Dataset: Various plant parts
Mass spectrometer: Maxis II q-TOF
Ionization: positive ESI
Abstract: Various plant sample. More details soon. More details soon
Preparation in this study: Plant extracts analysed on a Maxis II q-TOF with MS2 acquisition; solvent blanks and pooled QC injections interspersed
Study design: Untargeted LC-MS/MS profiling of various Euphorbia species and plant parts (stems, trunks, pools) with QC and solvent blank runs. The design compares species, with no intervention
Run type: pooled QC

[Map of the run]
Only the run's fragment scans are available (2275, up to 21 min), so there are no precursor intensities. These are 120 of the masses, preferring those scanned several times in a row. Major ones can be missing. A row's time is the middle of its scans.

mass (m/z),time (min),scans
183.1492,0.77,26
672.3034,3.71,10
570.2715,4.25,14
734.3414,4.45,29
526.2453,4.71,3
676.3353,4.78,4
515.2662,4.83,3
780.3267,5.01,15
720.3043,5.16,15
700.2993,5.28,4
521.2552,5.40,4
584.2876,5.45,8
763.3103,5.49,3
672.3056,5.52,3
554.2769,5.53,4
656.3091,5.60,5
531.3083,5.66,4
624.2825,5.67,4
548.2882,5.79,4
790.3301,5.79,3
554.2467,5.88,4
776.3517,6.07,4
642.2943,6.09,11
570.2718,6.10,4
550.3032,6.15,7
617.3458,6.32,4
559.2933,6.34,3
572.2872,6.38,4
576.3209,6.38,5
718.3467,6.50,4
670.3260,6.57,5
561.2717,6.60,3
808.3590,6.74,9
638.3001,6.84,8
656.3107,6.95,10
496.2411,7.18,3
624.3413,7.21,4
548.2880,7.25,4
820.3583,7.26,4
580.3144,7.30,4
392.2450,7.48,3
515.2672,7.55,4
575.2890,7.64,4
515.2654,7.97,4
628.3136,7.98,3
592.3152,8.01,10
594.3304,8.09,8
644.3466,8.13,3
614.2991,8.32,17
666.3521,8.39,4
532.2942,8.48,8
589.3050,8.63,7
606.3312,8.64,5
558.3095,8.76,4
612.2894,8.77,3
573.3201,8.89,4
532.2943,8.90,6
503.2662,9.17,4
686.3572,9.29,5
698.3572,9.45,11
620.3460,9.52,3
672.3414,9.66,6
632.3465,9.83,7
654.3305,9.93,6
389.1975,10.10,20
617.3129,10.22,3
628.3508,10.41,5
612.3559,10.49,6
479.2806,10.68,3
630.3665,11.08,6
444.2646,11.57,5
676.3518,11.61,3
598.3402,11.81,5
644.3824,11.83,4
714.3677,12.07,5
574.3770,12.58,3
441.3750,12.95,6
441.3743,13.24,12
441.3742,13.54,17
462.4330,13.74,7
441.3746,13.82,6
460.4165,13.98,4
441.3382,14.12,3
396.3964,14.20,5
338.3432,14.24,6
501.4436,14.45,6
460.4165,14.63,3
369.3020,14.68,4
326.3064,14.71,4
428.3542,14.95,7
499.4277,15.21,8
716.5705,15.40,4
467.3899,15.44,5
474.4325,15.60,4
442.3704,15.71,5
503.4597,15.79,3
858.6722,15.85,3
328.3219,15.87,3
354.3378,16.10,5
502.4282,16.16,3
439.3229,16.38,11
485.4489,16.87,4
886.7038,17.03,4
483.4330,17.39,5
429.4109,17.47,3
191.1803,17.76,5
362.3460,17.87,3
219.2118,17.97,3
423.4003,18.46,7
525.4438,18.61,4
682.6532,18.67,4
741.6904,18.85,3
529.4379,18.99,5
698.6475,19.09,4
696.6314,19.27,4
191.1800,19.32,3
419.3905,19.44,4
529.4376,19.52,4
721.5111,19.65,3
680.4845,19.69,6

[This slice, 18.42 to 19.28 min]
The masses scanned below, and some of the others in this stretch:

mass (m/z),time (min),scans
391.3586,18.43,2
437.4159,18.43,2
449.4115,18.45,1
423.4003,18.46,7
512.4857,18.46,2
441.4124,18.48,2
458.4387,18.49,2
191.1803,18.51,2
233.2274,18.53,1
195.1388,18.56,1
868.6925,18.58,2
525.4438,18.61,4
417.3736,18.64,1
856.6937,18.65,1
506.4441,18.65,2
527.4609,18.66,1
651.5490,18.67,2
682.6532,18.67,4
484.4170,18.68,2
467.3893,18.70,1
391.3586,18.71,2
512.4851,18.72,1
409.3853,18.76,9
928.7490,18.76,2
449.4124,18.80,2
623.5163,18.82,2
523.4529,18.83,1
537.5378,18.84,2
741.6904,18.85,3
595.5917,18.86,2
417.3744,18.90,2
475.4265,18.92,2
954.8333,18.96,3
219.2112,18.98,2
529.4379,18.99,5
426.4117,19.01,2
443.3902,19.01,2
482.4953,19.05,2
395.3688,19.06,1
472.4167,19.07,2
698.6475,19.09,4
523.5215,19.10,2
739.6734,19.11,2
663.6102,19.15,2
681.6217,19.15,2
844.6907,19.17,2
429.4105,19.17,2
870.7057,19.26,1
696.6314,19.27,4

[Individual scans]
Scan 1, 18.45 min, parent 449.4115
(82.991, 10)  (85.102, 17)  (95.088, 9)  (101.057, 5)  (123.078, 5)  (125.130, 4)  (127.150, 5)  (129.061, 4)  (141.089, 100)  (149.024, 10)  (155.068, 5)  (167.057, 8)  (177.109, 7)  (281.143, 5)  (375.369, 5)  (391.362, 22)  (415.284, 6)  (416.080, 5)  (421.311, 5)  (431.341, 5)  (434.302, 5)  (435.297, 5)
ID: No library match. Formula candidates: C28H53N2O2+ 0.12. Low-mass fragments fit 85.102 C6H13+.

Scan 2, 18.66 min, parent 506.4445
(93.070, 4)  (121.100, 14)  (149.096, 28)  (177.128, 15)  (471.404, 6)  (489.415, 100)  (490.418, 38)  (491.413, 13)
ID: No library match. Formula candidates: C28H60NO6+ 0.66. Top candidate: [M+NH4]+ of C28H56O6. Assuming C28H60NO6+: fragments: 489.415 C28H57O6+, 471.404 C28H55O5+, 177.128 C12H17O+, 149.096 C10H13O+, 121.100 C9H13+, 93.070 C7H9+. Neutral losses: NH3 to 489.415.

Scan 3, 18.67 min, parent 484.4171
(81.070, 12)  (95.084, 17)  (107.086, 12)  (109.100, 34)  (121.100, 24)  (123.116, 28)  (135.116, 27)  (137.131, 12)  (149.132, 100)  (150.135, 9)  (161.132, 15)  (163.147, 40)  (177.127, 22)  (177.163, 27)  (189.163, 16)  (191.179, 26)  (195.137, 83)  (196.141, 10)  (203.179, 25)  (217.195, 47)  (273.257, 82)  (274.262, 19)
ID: Tentative composition C32H54NO2+. (p = 0.74).
Peak assignments:
  81.070 = C6H9+
  95.084 = C7H11+
  107.086 = C8H11+
  109.100 = C8H13+
  121.100 = C9H13+
  123.116 = C9H15+
  135.116 = C10H15+
  137.131 = C10H17+
  149.132 = C11H17+
  161.132 = C12H17+
  163.147 = C12H19+
  177.127 = C12H17O+
  177.163 = C13H21+
  189.163 = C14H21+
  191.179 = C14H23+
  195.137 = C12H19O2+
  203.179 = C15H23+
  217.195 = C16H25+
  273.257 = C20H33+

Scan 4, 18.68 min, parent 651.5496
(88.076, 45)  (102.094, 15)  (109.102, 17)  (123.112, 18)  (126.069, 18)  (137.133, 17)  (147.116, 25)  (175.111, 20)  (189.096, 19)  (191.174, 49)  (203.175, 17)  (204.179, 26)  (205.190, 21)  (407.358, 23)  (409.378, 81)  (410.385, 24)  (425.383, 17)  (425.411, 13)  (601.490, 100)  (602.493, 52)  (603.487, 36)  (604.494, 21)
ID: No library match. No confident formula. Low-mass fragments fit 137.133 C10H17+, 109.102 C8H13+, 88.076 C4H10NO+.

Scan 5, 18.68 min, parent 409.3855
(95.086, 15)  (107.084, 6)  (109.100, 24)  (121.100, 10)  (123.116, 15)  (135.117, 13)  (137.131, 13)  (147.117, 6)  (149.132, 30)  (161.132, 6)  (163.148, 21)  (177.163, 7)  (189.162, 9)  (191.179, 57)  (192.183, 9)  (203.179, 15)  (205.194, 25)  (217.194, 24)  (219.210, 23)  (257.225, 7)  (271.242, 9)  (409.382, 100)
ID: Tentative composition C30H49+. This scan alone may not settle the call. (p = 0.82).
Peak assignments:
  95.086 = C7H11+
  107.084 = C8H11+
  109.100 = C8H13+
  121.100 = C9H13+
  123.116 = C9H15+
  135.117 = C10H15+
  137.131 = C10H17+
  147.117 = C11H15+
  149.132 = C11H17+
  161.132 = C12H17+
  163.148 = C12H19+
  177.163 = C13H21+
  189.162 = C14H21+
  191.179 = C14H23+
  203.179 = C15H23+
  205.194 = C15H25+
  217.194 = C16H25+
  219.210 = C16H27+
  257.225 = C19H29+
  271.242 = C20H31+
  409.382 = precursor

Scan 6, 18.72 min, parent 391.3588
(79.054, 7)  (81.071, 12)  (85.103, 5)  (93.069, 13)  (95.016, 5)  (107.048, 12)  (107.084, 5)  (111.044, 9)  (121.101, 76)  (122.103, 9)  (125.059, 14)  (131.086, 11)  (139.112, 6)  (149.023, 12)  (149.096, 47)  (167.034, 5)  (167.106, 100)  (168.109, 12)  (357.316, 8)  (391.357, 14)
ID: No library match. Formula candidates: C26H47O2+ 0.62. Assuming C26H47O2+: assigned product ions: 357.316 C25H41O+, 167.106 C10H15O2+, 149.096 C10H13O+, 139.112 C9H15O+, 131.086 C10H11+, 125.059 C7H9O2+, 121.101 C9H13+, 111.044 C6H7O2+, 107.084 C8H11+, 107.048 C7H7O+, 93.069 C7H9+, 85.103 C6H13+, 81.071 C6H9+, 79.054 C6H7+.

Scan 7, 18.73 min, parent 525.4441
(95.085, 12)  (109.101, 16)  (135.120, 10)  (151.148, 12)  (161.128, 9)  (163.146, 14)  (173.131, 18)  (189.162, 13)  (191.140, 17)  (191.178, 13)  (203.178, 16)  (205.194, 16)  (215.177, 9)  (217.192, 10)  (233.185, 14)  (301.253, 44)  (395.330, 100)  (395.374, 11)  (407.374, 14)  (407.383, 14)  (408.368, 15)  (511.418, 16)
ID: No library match. Formula candidates: C34H57N2O2+ 0.08. Low-mass fragments fit 151.148 C11H19+.

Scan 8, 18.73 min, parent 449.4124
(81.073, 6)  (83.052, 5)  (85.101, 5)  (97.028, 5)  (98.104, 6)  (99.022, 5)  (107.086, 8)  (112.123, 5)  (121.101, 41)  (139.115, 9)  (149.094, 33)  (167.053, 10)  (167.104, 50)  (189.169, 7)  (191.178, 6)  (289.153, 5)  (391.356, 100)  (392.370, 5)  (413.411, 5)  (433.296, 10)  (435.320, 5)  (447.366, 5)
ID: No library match. No confident formula. Low-mass fragments fit 121.101 C9H13+, 107.086 C8H11+, 85.101 C6H13+.

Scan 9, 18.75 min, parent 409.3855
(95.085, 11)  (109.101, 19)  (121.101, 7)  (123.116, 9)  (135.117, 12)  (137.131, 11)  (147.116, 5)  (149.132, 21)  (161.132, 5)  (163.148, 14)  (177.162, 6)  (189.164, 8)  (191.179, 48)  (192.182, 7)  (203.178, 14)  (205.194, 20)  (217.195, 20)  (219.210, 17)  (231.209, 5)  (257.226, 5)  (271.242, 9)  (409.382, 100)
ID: Tentative composition C30H49+. This scan alone may not settle the call. (p = 0.65).
Peak assignments:
  95.085 = C7H11+
  109.101 = C8H13+
  121.101 = C9H13+
  123.116 = C9H15+
  135.117 = C10H15+
  137.131 = C10H17+
  147.116 = C11H15+
  149.132 = C11H17+
  161.132 = C12H17+
  163.148 = C12H19+
  177.162 = C13H21+
  189.164 = C14H21+
  191.179 = C14H23+
  203.178 = C15H23+
  205.194 = C15H25+
  217.195 = C16H25+
  219.210 = C16H27+
  231.209 = C17H27+
  257.226 = C19H29+
  271.242 = C20H31+
  409.382 = precursor

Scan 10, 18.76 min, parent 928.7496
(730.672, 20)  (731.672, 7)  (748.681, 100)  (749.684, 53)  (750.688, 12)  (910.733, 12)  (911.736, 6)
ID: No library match. No confident formula. Neutral losses: H2O to 910.733, C6H12O6 to 748.681.

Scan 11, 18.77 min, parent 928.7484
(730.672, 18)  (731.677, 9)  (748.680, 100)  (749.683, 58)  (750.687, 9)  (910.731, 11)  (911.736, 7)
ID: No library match. No confident formula. Neutral losses: H2O to 910.731, C6H12O6 to 748.680.

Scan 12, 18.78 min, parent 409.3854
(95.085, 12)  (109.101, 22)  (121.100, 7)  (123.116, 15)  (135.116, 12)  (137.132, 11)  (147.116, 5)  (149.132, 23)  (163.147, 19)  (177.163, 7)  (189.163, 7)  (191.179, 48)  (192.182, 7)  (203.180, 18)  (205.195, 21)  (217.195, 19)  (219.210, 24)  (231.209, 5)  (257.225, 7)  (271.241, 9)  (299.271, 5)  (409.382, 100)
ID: Tentative composition C30H49+. This scan alone may not settle the call. (p = 0.87).
Peak assignments:
  95.085 = C7H11+
  109.101 = C8H13+
  121.100 = C9H13+
  123.116 = C9H15+
  135.116 = C10H15+
  137.132 = C10H17+
  147.116 = C11H15+
  149.132 = C11H17+
  163.147 = C12H19+
  177.163 = C13H21+
  189.163 = C14H21+
  191.179 = C14H23+
  203.180 = C15H23+
  205.195 = C15H25+
  217.195 = C16H25+
  219.210 = C16H27+
  231.209 = C17H27+
  257.225 = C19H29+
  271.241 = C20H31+
  299.271 = C22H35+
  409.382 = precursor

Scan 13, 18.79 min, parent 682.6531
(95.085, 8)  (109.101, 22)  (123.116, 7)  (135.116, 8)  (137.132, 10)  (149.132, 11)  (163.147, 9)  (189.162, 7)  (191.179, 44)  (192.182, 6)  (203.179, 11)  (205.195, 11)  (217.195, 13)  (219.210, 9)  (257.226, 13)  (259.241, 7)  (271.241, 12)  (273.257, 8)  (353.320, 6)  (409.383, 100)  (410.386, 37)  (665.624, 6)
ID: Ion C46H84NO2+, likely [M+NH4]+ of C46H80O2; structure open. (p = 0.93).
Peak assignments:
  95.085 = C7H11+
  109.101 = C8H13+
  123.116 = C9H15+
  135.116 = C10H15+
  137.132 = C10H17+
  149.132 = C11H17+
  163.147 = C12H19+
  189.162 = C14H21+
  191.179 = C14H23+
  203.179 = C15H23+
  205.195 = C15H25+
  217.195 = C16H25+
  219.210 = C16H27+
  257.226 = C19H29+
  259.241 = C19H31+
  271.241 = C20H31+
  273.257 = C20H33+
  353.320 = C26H41+
  409.383 = C30H49+
  665.624 = C46H81O2+ (NH3 lost)

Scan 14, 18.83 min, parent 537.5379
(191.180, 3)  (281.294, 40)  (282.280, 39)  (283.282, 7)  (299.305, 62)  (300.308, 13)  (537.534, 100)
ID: [M+H]+ of C34H68N2O2; a weak lead is N-[2-(hexadecanoylamino)ethyl]hexadecanamide, CCCCCCCCCCCCCCCC(=O)NCCNC(=O)CCCCCCCCCCCCCCC or something close to it. (p = 0.66). Likely class: Fatty Acyls.
Peak assignments:
  191.180 = C14H23+
  281.294 = C18H37N2+
  282.280 = C18H36NO+
  299.305 = C18H39N2O+
  537.534 = precursor

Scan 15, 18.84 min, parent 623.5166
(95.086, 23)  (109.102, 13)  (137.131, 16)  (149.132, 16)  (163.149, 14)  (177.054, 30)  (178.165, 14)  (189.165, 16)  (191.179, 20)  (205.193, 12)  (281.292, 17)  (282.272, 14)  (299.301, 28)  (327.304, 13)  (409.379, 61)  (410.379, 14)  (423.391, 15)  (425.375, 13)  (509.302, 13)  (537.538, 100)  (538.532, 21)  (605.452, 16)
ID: Tentative composition C40H67N2O3+. This ion alone may not settle the call. (p = 0.78).
Peak assignments:
  95.086 = C7H11+
  109.102 = C8H13+
  137.131 = C10H17+
  149.132 = C11H17+
  163.149 = C12H19+
  177.054 = C10H9O3+
  189.165 = C14H21+
  191.179 = C14H23+
  205.193 = C15H25+
  281.292 = C18H37N2+
  327.304 = C24H39+
  410.379 = C29H48N+
  423.391 = C26H51N2O2+

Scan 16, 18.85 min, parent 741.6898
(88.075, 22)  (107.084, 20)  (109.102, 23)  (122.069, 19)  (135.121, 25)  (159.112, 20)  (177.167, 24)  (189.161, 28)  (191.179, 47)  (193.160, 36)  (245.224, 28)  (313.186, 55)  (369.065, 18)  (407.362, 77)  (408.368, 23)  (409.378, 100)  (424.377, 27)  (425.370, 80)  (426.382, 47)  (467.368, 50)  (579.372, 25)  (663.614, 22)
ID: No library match. No confident formula. Low-mass fragments fit 109.102 C8H13+, 88.075 C4H10NO+.

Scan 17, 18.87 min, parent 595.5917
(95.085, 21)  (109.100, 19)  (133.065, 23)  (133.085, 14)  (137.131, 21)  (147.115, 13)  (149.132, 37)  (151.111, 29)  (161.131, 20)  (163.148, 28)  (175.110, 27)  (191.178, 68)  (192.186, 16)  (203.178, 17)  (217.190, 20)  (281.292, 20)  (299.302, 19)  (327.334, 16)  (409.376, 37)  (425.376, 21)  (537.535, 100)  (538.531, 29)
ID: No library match. Formula candidates: C41H75N2+ 0.14.

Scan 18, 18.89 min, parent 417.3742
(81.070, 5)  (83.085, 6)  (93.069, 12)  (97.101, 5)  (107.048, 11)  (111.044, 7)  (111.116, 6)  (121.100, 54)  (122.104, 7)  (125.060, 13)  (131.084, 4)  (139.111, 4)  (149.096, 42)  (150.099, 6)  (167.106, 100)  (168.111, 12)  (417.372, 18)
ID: Tentative composition C28H49O2+. (p = 0.53).
Peak assignments:
  81.070 = C6H9+
  83.085 = C6H11+
  93.069 = C7H9+
  97.101 = C7H13+
  107.048 = C7H7O+
  111.044 = C6H7O2+
  111.116 = C8H15+
  121.100 = C9H13+
  125.060 = C7H9O2+
  131.084 = C10H11+
  139.111 = C9H15O+
  149.096 = C10H13O+
  167.106 = C10H15O2+
  417.372 = precursor

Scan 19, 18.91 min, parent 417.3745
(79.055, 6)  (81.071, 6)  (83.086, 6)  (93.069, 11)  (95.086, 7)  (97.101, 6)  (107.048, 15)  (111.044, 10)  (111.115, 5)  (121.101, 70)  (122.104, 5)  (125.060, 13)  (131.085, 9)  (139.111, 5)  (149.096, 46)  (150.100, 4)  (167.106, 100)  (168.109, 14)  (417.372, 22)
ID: Tentative composition C28H49O2+. (p = 0.53).
Peak assignments:
  79.055 = C6H7+
  81.071 = C6H9+
  83.086 = C6H11+
  93.069 = C7H9+
  95.086 = C7H11+
  97.101 = C7H13+
  107.048 = C7H7O+
  111.044 = C6H7O2+
  111.115 = C8H15+
  121.101 = C9H13+
  125.060 = C7H9O2+
  131.085 = C10H11+
  139.111 = C9H15O+
  149.096 = C10H13O+
  167.106 = C10H15O2+
  417.372 = precursor

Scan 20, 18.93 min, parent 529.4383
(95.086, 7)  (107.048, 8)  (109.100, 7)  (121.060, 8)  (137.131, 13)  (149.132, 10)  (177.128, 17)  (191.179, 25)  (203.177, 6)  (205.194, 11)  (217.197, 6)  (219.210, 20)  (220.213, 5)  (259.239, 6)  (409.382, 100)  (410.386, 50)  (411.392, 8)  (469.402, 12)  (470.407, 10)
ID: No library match. Formula candidates: C33H57N2O3+ 0.16.

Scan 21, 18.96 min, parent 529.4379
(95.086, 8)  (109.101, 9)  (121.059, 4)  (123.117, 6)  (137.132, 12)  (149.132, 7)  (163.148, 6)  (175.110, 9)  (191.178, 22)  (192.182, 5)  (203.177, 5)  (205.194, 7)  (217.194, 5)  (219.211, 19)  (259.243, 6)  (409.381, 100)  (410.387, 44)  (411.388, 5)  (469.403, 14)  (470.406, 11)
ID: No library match. Formula candidates: C33H57N2O3+ 0.17; C30H61N2O3S+ 0.10.

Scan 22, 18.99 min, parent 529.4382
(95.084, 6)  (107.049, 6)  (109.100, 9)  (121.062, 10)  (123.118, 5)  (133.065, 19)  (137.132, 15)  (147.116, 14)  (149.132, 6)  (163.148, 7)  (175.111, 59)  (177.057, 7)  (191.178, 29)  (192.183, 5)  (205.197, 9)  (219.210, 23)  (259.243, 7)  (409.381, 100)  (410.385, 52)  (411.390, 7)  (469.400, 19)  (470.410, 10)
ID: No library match. Formula candidates: C33H57N2O3+ 0.12. Low-mass fragments fit 123.118 C9H15+.

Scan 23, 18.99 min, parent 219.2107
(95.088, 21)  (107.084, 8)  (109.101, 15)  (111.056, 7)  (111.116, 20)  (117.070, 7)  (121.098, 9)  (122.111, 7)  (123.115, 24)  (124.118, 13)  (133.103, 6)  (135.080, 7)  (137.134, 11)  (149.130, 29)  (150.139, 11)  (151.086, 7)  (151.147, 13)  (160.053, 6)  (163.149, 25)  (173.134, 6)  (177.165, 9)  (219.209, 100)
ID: The ion is C16H27+.

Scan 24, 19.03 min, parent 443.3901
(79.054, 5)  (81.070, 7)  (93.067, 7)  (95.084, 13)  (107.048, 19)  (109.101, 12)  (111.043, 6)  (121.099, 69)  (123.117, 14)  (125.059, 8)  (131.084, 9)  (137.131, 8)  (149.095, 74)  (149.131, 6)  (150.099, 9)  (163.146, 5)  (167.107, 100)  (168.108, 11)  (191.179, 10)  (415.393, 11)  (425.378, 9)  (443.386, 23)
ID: The ion is C30H51O2+. (p = 0.99).
Peak assignments:
  79.054 = C6H7+
  81.070 = C6H9+
  95.084 = C7H11+
  107.048 = C7H7O+
  109.101 = C8H13+
  111.043 = C6H7O2+
  121.099 = C9H13+
  123.117 = C9H15+
  125.059 = C7H9O2+
  131.084 = C10H11+
  137.131 = C10H17+
  149.095 = C10H13O+
  149.131 = C11H17+
  163.146 = C12H19+
  167.107 = C10H15O2+
  191.179 = C14H23+
  415.393 = C29H51O+ (CO lost)
  425.378 = C30H49O+ (H2O lost)
  443.386 = precursor

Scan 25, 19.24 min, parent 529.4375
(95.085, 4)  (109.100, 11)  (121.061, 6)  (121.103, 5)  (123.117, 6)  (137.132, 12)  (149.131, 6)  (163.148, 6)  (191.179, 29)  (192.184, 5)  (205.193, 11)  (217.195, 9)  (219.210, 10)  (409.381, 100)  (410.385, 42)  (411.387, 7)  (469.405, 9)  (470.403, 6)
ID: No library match. Formula candidates: C33H57N2O3+ 0.33.

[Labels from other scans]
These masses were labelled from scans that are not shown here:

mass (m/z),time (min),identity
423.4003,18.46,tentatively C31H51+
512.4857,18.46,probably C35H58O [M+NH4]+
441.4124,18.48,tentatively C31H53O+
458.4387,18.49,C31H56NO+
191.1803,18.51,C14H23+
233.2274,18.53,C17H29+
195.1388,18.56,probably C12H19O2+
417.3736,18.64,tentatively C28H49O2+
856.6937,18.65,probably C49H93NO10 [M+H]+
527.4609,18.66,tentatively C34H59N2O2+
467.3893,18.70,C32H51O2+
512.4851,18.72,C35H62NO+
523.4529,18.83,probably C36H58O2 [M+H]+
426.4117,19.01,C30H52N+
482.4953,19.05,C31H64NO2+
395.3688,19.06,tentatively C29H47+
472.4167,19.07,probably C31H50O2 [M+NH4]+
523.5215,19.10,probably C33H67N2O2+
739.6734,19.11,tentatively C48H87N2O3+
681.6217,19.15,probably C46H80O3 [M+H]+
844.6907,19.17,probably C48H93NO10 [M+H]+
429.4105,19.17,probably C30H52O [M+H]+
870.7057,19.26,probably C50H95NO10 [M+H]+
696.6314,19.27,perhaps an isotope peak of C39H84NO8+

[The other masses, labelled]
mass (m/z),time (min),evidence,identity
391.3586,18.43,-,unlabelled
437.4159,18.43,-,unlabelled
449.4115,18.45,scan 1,unlabelled
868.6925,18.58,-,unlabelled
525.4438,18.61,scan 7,unlabelled
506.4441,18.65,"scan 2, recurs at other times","unlabelled (perhaps background, or a peak's tail)"
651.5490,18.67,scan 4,unlabelled
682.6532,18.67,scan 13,probably C46H80O2 [M+NH4]+
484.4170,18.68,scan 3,tentatively C32H54NO2+
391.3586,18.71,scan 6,unlabelled
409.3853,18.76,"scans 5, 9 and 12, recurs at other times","tentatively C30H49+ (perhaps background, or a peak's tail)"
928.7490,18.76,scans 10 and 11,unlabelled
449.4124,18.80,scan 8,unlabelled
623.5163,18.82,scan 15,tentatively C40H67N2O3+
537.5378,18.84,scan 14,"tentatively N-[2-(hexadecanoylamino)ethyl]hexadecanamide or an isomer, C34H68N2O2 [M+H]+, usually a lab contaminant"
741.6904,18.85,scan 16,unlabelled
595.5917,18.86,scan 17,unlabelled
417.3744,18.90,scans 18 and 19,tentatively C28H49O2+
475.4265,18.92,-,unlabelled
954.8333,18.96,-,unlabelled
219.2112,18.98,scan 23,probably C16H27+
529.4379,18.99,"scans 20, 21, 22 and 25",unlabelled
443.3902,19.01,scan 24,C30H51O2+
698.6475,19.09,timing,probably [M+NH4]+ of the molecule that gives 681.6217 (C46H80O3)
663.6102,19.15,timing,probably [M+H-H2O]+ of the molecule that gives 681.6217 (C46H80O3)

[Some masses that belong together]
- At 19.15 min, 3 masses probably come from one molecule, C46H80O3: 681.6217 [M+H]+, 698.6475 [M+NH4]+ and 663.6102 [M+H-H2O]+.